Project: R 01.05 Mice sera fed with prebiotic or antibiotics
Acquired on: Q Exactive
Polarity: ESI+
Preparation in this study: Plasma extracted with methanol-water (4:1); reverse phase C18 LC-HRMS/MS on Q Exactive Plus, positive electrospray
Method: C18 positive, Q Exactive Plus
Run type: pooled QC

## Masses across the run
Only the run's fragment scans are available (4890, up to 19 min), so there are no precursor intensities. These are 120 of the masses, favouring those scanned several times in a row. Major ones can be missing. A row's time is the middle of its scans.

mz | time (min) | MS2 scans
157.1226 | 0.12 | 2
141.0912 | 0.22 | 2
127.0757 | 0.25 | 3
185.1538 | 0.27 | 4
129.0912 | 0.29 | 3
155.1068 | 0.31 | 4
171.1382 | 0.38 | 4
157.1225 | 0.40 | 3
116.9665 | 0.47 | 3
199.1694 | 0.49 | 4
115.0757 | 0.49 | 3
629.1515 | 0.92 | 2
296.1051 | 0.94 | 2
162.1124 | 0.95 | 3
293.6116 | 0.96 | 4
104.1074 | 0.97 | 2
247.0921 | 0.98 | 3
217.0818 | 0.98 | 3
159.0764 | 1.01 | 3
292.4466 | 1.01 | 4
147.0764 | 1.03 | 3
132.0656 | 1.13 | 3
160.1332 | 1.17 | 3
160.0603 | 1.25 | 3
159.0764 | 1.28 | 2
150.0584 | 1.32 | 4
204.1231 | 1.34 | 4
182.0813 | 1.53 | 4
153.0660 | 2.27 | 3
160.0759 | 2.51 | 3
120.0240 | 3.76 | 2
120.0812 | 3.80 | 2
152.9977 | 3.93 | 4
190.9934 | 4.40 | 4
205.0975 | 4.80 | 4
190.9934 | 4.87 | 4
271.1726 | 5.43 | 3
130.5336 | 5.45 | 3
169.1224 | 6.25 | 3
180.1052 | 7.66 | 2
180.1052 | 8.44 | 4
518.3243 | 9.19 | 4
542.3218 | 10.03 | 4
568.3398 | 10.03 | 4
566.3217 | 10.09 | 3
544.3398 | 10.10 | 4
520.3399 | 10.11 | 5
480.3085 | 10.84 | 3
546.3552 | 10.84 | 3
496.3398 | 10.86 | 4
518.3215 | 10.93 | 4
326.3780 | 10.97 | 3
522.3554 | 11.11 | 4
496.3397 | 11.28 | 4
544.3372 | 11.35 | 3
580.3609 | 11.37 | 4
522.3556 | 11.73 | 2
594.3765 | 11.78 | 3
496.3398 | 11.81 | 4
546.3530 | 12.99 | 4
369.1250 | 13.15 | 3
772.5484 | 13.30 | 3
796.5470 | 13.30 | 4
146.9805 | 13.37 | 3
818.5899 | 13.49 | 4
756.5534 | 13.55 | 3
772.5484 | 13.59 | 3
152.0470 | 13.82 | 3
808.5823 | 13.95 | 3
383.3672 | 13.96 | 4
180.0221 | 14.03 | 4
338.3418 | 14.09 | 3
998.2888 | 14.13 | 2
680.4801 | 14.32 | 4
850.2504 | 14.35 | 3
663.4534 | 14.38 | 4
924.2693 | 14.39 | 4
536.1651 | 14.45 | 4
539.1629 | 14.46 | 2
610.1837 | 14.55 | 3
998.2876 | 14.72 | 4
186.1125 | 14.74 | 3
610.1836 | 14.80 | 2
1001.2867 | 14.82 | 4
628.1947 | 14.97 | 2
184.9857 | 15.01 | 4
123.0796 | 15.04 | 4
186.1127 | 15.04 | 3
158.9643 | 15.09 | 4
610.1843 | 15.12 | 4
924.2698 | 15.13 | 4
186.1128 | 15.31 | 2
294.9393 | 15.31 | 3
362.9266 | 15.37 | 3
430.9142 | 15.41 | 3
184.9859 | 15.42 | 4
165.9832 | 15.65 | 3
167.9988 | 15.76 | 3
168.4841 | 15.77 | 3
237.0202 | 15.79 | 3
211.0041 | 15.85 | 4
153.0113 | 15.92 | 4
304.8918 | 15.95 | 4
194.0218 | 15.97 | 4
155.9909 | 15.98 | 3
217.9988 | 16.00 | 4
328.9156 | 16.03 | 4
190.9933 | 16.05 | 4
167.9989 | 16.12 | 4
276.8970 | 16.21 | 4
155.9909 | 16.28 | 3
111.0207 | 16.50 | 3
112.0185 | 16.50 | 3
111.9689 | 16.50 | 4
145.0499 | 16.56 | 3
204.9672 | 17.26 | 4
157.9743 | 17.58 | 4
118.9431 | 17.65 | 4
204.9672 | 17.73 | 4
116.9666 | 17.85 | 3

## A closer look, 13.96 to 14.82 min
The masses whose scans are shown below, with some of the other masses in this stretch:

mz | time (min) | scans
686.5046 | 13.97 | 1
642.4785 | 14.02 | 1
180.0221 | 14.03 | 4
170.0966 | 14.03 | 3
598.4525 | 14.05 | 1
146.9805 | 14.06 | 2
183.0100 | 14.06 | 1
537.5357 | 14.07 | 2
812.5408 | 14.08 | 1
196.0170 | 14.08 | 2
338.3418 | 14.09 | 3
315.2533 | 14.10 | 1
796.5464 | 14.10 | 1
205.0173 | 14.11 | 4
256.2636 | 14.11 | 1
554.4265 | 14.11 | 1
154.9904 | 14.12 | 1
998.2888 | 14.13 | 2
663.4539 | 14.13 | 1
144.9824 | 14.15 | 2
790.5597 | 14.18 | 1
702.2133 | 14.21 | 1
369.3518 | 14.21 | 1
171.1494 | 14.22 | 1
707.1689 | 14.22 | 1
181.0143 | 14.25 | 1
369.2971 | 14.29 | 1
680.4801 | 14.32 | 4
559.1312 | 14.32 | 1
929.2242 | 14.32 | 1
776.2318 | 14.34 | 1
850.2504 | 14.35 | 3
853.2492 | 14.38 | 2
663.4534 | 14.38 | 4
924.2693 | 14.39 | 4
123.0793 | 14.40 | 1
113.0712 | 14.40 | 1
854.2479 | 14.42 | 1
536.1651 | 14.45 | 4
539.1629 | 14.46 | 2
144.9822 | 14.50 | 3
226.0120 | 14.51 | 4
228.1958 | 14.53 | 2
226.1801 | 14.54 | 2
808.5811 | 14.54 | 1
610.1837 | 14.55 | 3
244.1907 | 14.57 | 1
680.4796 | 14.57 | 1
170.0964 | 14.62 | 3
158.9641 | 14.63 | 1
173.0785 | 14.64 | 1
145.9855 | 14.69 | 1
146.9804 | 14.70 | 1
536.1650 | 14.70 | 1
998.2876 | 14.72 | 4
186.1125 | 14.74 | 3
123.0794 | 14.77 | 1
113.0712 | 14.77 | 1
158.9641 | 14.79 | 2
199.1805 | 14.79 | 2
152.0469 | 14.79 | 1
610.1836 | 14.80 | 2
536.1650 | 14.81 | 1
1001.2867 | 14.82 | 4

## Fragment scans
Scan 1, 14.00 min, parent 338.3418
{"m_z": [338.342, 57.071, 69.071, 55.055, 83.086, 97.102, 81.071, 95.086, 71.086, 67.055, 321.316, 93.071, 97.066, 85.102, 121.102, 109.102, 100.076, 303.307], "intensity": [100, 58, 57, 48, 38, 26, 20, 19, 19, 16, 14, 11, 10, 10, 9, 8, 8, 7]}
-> Lipid FA 22:1 amide (C22H43NO, [M+H]+), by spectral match. Belongs to fatty acid amide.
Peak assignments:
- 55.055 C4H7+
- 57.071 C4H9+
- 67.055 C5H7+
- 69.071 C5H9+
- 71.086 C5H11+
- 81.071 C6H9+
- 83.086 C6H11+
- 85.102 C6H13+
- 93.071 C7H9+
- 95.086 C7H11+
- 97.066 C6H9O+
- 97.102 C7H13+
- 100.076 C5H10NO+
- 109.102 C8H13+
- 121.102 C9H13+
- 303.307 C22H39+ loss of H2O + NH3
- 321.316 C22H41O+ loss of NH3
- 338.342 precursor

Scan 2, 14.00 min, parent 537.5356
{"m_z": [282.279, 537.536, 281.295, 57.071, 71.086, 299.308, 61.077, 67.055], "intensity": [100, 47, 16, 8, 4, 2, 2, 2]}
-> [M+H]+ of C34H68N2O2; probably N-[2-(hexadecanoylamino)ethyl]hexadecanamide, CCCCCCCCCCCCCCCC(=O)NCCNC(=O)CCCCCCCCCCCCCCC or a near isomer. Likely class: Fatty Acyls.
Peak assignments:
- 57.071 C4H9+
- 71.086 C5H11+
- 282.279 C18H36NO+
- 537.536 precursor

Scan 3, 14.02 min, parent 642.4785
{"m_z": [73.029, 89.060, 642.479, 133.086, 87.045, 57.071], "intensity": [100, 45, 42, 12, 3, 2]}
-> Ion C32H68NO11+, likely [M+NH4]+ of C32H64O11; structure open.
Possible structures for C32H64O11 [M+NH4]+ (probability):
- CCCCCCCCCCCCCOCCOCCOCCOCCOCCOCCOCCOCCOCCOC=O (in silico): 15%
- CCCCCCCCCCCCCOCCOCCOCCOCCOCCOCCOCCOCCOCCC(=O)O: 5%
- something else: 80%
Peak assignments:
- 73.029 C3H5O2+
- 89.060 C4H9O2+
- 133.086 C6H13O3+
- 642.479 precursor

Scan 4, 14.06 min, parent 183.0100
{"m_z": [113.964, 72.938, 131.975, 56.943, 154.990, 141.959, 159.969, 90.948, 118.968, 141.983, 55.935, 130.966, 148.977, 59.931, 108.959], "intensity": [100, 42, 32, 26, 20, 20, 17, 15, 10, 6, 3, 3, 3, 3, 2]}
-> Likely inorganic or metal-containing ion.

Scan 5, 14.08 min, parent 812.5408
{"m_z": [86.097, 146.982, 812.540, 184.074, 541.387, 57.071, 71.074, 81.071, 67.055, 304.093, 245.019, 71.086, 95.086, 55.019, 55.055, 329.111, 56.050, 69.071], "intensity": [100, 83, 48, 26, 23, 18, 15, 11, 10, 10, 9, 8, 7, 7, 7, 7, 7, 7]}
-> A weak lead: PC 34:2;O2, C42H80NO10P, [M+Na]+.
Peak assignments:
- 55.019 C3H3O+
- 55.055 C4H7+
- 56.050 C3H6N+
- 57.071 C4H9+
- 67.055 C5H7+
- 69.071 C5H9+
- 71.086 C5H11+
- 81.071 C6H9+
- 86.097 C5H12N+
- 95.086 C7H11+
- 146.982 C2H5NaO4P+
- 304.093 C10H20NNaO6P+
- 812.540 precursor

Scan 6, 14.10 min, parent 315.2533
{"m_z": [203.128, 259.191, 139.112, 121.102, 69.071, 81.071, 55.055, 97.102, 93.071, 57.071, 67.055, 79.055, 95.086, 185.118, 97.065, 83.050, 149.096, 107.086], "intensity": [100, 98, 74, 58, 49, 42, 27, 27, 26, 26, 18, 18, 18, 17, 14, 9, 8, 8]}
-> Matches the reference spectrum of Dibutyl sebacate. Formula C18H34O4, ion [M+H]+, structure C(CCCCCCCC(=O)OCCCC)C(=O)OCCCC. Belongs to Fatty Acyls.
Peak assignments:
- 55.055 C4H7+
- 57.071 C4H9+ from *CCCC
- 67.055 C5H7+
- 69.071 C5H9+
- 79.055 C6H7+
- 81.071 C6H9+
- 83.050 C5H7O+
- 93.071 C7H9+
- 95.086 C7H11+
- 97.065 C6H9O+
- 97.102 C7H13+
- 107.086 C8H11+
- 121.102 C9H13+
- 139.112 C9H15O+
- 149.096 C10H13O+
- 185.118 C10H17O3+
- 203.128 C10H19O4+
- 259.191 C14H27O4+ from *OC(=O)CCCCCCCCC(=O)OCCCC

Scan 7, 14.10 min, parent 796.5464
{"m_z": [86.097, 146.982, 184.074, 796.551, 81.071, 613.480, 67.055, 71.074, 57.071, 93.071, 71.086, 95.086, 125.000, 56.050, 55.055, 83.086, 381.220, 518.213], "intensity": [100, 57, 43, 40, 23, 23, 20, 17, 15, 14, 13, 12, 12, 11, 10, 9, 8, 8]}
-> Best ion formula, uncertain: C42H80NNaO9P+. This ion alone may not settle the call.
Peak assignments:
- 55.055 C4H7+
- 56.050 C3H6N+
- 57.071 C4H9+
- 67.055 C5H7+
- 71.086 C5H11+
- 81.071 C6H9+
- 83.086 C6H11+
- 86.097 C5H12N+
- 93.071 C7H9+
- 95.086 C7H11+
- 146.982 C2H5NaO4P+
- 796.551 precursor

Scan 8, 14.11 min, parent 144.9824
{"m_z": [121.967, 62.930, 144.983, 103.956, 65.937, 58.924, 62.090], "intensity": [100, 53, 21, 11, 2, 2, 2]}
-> Likely inorganic or metal-containing ion.

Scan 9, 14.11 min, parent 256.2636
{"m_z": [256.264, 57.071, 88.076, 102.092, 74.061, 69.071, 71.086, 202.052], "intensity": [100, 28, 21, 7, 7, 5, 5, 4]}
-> [M+H]+ of C16H33NO; probably Palmitamide, CCCCCCCCCCCCCCCC(N)=O or a near isomer. Likely class: Fatty Acyls.
Peak assignments:
- 57.071 C4H9+
- 69.071 C5H9+
- 71.086 C5H11+
- 74.061 C3H8NO+
- 88.076 C4H10NO+
- 102.092 C5H12NO+
- 256.264 precursor

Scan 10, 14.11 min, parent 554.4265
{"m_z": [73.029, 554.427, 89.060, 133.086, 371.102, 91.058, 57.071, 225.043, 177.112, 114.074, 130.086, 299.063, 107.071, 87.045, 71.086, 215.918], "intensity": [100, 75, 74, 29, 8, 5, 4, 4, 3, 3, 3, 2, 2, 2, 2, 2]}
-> Ion C28H60NO9+, likely [M+NH4]+ of C28H56O9; structure open.
Possible structures for C28H56O9 [M+NH4]+ (probability):
- CCCCCCCCCCCCCC(=O)OCCOCCOCCOCCOCCOCCOCCO: 25%
- something else: 75%
Peak assignments:
- 57.071 C4H9+
- 73.029 C3H5O2+
- 89.060 C4H9O2+
- 133.086 C6H13O3+
- 554.427 precursor

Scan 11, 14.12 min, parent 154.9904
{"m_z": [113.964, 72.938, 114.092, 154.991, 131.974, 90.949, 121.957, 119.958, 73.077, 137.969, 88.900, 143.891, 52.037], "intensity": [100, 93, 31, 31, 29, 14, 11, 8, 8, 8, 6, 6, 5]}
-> Likely inorganic or metal-containing ion.

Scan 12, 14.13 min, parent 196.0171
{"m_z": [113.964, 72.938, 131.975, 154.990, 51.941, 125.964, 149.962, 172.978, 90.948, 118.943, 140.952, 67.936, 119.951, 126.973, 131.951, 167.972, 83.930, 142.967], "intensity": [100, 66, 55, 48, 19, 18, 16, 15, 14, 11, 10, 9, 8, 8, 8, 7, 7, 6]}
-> Likely inorganic or metal-containing ion.

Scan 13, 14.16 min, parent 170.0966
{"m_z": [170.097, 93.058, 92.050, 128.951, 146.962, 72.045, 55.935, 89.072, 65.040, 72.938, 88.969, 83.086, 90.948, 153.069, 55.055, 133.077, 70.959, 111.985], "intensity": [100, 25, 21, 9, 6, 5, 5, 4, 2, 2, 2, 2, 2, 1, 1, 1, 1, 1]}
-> Best ion formula, uncertain: C12H12N+.
Peak assignments:
- 55.055 C4H7+
- 65.040 C5H5+
- 92.050 C6H6N+ loss of C6H6
- 93.058 C6H7N+•
- 170.097 precursor

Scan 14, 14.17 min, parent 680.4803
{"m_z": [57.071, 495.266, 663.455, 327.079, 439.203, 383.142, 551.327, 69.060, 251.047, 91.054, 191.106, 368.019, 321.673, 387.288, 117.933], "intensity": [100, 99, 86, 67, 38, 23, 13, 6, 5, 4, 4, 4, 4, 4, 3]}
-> [M+NH4]+ of C42H63O4P, probably Tris(2,4-di-tert-butylphenyl)phosphate, CC(C)(C)c1ccc(OP(=O)(Oc2ccc(C(C)(C)C)cc2C(C)(C)C)Oc2ccc(C(C)(C)C)cc2C(C)(C)C)c(C(C)(C)C)c1. Likely class: Organic phosphoric acids and derivatives.
Possible structures for C42H63O4P [M+NH4]+ (probability):
- Tris(2,4-di-tert-butylphenyl)phosphate, CC(C)(C)c1ccc(OP(=O)(Oc2ccc(C(C)(C)C)cc2C(C)(C)C)Oc2ccc(C(C)(C)C)cc2C(C)(C)C)c(C(C)(C)C)c1: 73%
- something else: 27%
Peak assignments:
- 57.071 C4H9+ from *C(C)(C)C
- 91.054 C7H7+
- 251.047 C12H12O4P+
- 327.079 C18H16O4P+
- 383.142 C22H24O4P+
- 439.203 C26H32O4P+
- 495.266 C30H40O4P+
- 663.455 C42H64O4P+ loss of NH3

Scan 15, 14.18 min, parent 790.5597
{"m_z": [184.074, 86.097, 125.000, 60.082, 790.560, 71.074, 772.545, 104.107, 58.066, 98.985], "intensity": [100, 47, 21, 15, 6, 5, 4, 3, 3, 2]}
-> A weak lead: PC 34:2;O2, C42H80NO10P, [M+H]+.
Peak assignments:
- 60.082 C3H10N+
- 86.097 C5H12N+
- 125.000 C2H6O4P+
- 184.074 C5H15NO4P+
- 790.560 precursor

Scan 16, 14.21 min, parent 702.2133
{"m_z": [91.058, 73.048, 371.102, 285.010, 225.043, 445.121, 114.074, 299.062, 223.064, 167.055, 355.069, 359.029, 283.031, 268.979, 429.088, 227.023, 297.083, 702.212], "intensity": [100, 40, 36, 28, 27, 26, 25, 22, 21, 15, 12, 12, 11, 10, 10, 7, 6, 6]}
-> Likely siloxane background ion.

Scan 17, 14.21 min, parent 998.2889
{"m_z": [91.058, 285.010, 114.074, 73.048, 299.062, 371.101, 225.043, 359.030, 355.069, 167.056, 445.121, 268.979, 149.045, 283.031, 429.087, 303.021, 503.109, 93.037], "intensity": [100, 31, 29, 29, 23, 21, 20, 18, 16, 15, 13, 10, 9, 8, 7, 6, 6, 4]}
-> Likely siloxane background ion.

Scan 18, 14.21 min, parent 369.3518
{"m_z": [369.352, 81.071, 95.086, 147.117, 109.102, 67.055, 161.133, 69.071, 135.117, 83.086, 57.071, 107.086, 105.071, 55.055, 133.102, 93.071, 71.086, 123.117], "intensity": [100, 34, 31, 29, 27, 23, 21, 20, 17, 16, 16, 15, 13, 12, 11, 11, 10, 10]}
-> Ion formula C27H45+; adduct and structure open. Likely class: Steroids and steroid derivatives.
Peak assignments:
- 55.055 C4H7+
- 57.071 C4H9+
- 67.055 C5H7+
- 69.071 C5H9+
- 71.086 C5H11+
- 81.071 C6H9+
- 83.086 C6H11+
- 93.071 C7H9+
- 95.086 C7H11+
- 105.071 C8H9+
- 107.086 C8H11+
- 109.102 C8H13+
- 123.117 C9H15+
- 133.102 C10H13+
- 135.117 C10H15+
- 147.117 C11H15+
- 161.133 C12H17+
- 369.352 precursor

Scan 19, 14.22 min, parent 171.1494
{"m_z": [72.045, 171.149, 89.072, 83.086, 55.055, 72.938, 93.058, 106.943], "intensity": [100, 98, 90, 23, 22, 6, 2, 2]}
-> Ion C9H19N2O+, likely [M+H]+ of C9H18N2O; structure open.
Possible structures for C9H18N2O [M+H]+ (probability):
- 3-Cyclohexyl-1,1-dimethylurea, CN(C)C(=O)NC1CCCCC1: 28%
- something else: 72%
Peak assignments:
- 55.055 C4H7+
- 72.045 C3H6NO+ loss of C6H13N
- 83.086 C6H11+ loss of C3H8N2O
- 89.072 C3H9N2O+ loss of C6H10
- 171.149 precursor

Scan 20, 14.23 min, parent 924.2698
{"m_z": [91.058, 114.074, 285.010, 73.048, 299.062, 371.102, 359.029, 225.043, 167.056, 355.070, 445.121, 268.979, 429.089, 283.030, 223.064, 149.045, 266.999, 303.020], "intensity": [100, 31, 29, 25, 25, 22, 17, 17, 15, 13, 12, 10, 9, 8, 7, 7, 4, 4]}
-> Likely siloxane background ion.

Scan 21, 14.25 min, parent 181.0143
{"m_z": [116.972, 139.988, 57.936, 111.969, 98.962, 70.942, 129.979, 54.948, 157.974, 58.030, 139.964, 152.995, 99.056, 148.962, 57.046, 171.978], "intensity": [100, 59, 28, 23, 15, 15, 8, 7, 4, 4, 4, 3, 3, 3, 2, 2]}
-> Likely inorganic or metal-containing ion.

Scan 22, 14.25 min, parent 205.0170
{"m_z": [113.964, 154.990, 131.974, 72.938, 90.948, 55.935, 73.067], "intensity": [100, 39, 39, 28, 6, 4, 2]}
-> Likely inorganic or metal-containing ion.

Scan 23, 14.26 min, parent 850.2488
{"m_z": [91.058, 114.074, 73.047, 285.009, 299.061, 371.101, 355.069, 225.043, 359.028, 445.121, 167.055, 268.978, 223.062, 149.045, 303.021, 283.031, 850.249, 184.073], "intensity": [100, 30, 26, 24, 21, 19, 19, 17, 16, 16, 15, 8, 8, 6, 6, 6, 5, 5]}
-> Likely siloxane background ion.

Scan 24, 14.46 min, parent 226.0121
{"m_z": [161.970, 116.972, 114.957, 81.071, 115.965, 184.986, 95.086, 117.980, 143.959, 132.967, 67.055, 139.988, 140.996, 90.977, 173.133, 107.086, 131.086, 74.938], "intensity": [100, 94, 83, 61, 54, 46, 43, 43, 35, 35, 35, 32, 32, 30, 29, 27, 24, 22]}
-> Likely inorganic or metal-containing ion.

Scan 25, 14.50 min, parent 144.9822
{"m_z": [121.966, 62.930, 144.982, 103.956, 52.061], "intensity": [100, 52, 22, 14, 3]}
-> Likely inorganic or metal-containing ion.

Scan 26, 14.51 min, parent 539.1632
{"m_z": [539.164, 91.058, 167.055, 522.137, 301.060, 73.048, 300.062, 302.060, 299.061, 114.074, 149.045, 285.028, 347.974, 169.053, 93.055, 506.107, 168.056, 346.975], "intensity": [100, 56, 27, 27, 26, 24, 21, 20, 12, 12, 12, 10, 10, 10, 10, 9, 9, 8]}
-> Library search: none. Formula: undetermined.

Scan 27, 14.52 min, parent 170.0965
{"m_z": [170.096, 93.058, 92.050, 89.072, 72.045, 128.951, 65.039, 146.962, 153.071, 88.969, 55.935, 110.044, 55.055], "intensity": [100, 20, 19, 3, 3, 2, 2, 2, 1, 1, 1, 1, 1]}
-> Ion formula C12H12N+; adduct and structure open. Likely class: Benzene and substituted derivatives.
Peak assignments:
- 55.055 C4H7+
- 65.039 C5H5+
- 92.050 C6H6N+ loss of C6H6
- 93.058 C6H7N+•
- 153.071 C12H9+ loss of NH3
- 170.096 precursor

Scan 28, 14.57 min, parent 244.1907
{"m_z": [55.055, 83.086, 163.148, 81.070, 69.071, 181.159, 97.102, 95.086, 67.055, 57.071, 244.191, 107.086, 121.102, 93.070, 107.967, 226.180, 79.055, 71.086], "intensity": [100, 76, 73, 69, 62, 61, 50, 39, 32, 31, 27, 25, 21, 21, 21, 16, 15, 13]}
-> Ion formula C13H26NO3+; adduct and structure open.
Peak assignments:
- 55.055 C4H7+
- 57.071 C4H9+
- 67.055 C5H7+
- 69.071 C5H9+
- 71.086 C5H11+
- 79.055 C6H7+
- 81.070 C6H9+
- 83.086 C6H11+
- 93.070 C7H9+
- 95.086 C7H11+
- 97.102 C7H13+
- 107.086 C8H11+
- 121.102 C9H13+
- 163.148 C12H19+
- 181.159 C12H21O+ loss of CH5NO2
- 226.180 C13H24NO2+ loss of H2O
- 244.191 precursor

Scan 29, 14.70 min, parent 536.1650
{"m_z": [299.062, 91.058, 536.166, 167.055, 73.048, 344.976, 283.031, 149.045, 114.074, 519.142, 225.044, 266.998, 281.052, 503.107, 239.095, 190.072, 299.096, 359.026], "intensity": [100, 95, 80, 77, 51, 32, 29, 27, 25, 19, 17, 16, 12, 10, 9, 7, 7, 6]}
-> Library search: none. Formula: undetermined. Mass differences fit NH3 to 519.142.

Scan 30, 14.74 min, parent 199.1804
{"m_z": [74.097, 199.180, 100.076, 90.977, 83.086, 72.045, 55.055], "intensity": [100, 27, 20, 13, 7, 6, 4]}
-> Ion C11H23N2O+, likely [M+H]+ of C11H22N2O; structure open. Likely class: Organic carbonic acids and derivatives.
Possible structures for C11H22N2O [M+H]+ (probability):
- 3-cyclohexyl-1,1-diethylurea, CCN(CC)C(=O)NC1CCCCC1: 20%
- something else: 80%
Peak assignments:
- 72.045 C3H6NO+
- 74.097 C4H12N+
- 83.086 C6H11+
- 100.076 C5H10NO+ loss of C6H13N
- 199.180 precursor

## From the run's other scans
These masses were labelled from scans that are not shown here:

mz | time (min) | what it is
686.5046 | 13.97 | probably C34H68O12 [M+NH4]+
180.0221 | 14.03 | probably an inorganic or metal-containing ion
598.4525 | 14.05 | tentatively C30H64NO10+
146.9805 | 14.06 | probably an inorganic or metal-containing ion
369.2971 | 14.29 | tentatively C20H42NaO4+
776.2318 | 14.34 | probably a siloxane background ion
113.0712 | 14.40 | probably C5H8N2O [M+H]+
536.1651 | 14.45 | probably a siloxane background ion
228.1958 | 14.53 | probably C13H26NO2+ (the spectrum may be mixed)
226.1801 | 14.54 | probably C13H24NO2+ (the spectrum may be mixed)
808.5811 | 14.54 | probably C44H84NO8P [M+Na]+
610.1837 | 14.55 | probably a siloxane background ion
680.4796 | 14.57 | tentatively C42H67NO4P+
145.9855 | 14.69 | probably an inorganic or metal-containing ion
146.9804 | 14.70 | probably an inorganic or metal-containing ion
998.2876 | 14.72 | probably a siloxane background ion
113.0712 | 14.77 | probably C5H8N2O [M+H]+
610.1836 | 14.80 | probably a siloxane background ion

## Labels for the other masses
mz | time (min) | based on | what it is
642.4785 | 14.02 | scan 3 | probably C32H64O11 [M+NH4]+
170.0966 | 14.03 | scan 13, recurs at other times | tentatively C12H12N+ (perhaps background, or a peak's tail)
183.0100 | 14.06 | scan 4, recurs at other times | probably an inorganic or metal-containing ion (perhaps background, or a peak's tail)
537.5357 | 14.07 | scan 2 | likely N-[2-(hexadecanoylamino)ethyl]hexadecanamide or an isomer, C34H68N2O2 [M+H]+, usually a lab contaminant
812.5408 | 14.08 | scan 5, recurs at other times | tentatively PC 34:2;O2, C42H80NO10P [M+Na]+ (perhaps background, or a peak's tail)
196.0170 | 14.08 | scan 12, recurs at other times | probably an inorganic or metal-containing ion (perhaps background, or a peak's tail)
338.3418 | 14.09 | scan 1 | putatively FA 22:1 amide, C22H43NO [M+H]+, usually a lab contaminant
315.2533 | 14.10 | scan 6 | putatively Dibutyl sebacate, C18H34O4 [M+H]+, usually a lab contaminant
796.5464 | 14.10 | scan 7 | tentatively C42H80NNaO9P+
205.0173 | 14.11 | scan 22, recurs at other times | probably an inorganic or metal-containing ion (perhaps background, or a peak's tail)
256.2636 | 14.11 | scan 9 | likely Palmitamide or an isomer, C16H33NO [M+H]+, usually a lab contaminant
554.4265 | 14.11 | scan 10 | probably C28H56O9 [M+NH4]+
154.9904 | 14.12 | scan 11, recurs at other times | probably an inorganic or metal-containing ion (perhaps background, or a peak's tail)
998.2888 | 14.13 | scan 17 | probably a siloxane background ion
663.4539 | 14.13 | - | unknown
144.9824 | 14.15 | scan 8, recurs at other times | probably an inorganic or metal-containing ion (perhaps background, or a peak's tail)
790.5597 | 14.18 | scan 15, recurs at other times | tentatively PC 34:2;O2, C42H80NO10P [M+H]+ (perhaps background, or a peak's tail)
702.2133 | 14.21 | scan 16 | probably a siloxane background ion
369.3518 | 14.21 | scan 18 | C27H45+
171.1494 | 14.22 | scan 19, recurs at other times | probably C9H18N2O [M+H]+ (perhaps background, or a peak's tail)
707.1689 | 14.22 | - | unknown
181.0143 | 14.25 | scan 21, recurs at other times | probably an inorganic or metal-containing ion (perhaps background, or a peak's tail)
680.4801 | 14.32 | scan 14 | likely Tris(2,4-di-tert-butylphenyl)phosphate, C42H63O4P [M+NH4]+, usually a lab contaminant
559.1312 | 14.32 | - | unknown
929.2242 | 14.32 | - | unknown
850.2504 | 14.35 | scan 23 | probably a siloxane background ion
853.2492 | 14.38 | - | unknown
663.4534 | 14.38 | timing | probably [M+H]+ of the molecule that gives 680.4801 (likely Tris(2,4-di-tert-butylphenyl)phosphate), usually a lab contaminant
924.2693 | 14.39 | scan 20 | probably a siloxane background ion
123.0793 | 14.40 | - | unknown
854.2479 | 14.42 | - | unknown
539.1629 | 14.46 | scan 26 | unknown
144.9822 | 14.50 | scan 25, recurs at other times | probably an inorganic or metal-containing ion (perhaps background, or a peak's tail)
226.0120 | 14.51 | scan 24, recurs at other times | probably an inorganic or metal-containing ion (perhaps background, or a peak's tail)
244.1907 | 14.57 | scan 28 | C13H26NO3+
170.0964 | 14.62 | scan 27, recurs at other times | C12H12N+ (perhaps background, or a peak's tail)
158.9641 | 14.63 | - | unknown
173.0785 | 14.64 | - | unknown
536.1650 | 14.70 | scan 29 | unknown
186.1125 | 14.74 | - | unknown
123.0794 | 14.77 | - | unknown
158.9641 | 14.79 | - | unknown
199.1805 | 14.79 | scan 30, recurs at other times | probably C11H22N2O [M+H]+ (perhaps background, or a peak's tail)
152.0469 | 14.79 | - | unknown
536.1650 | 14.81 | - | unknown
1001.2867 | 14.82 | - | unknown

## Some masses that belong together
- At 14.32 min, 2 masses probably come from one molecule, likely Tris(2,4-di-tert-butylphenyl)phosphate (C42H63O4P), usually a lab contaminant: 680.4801 [M+NH4]+ and 663.4534 [M+H]+.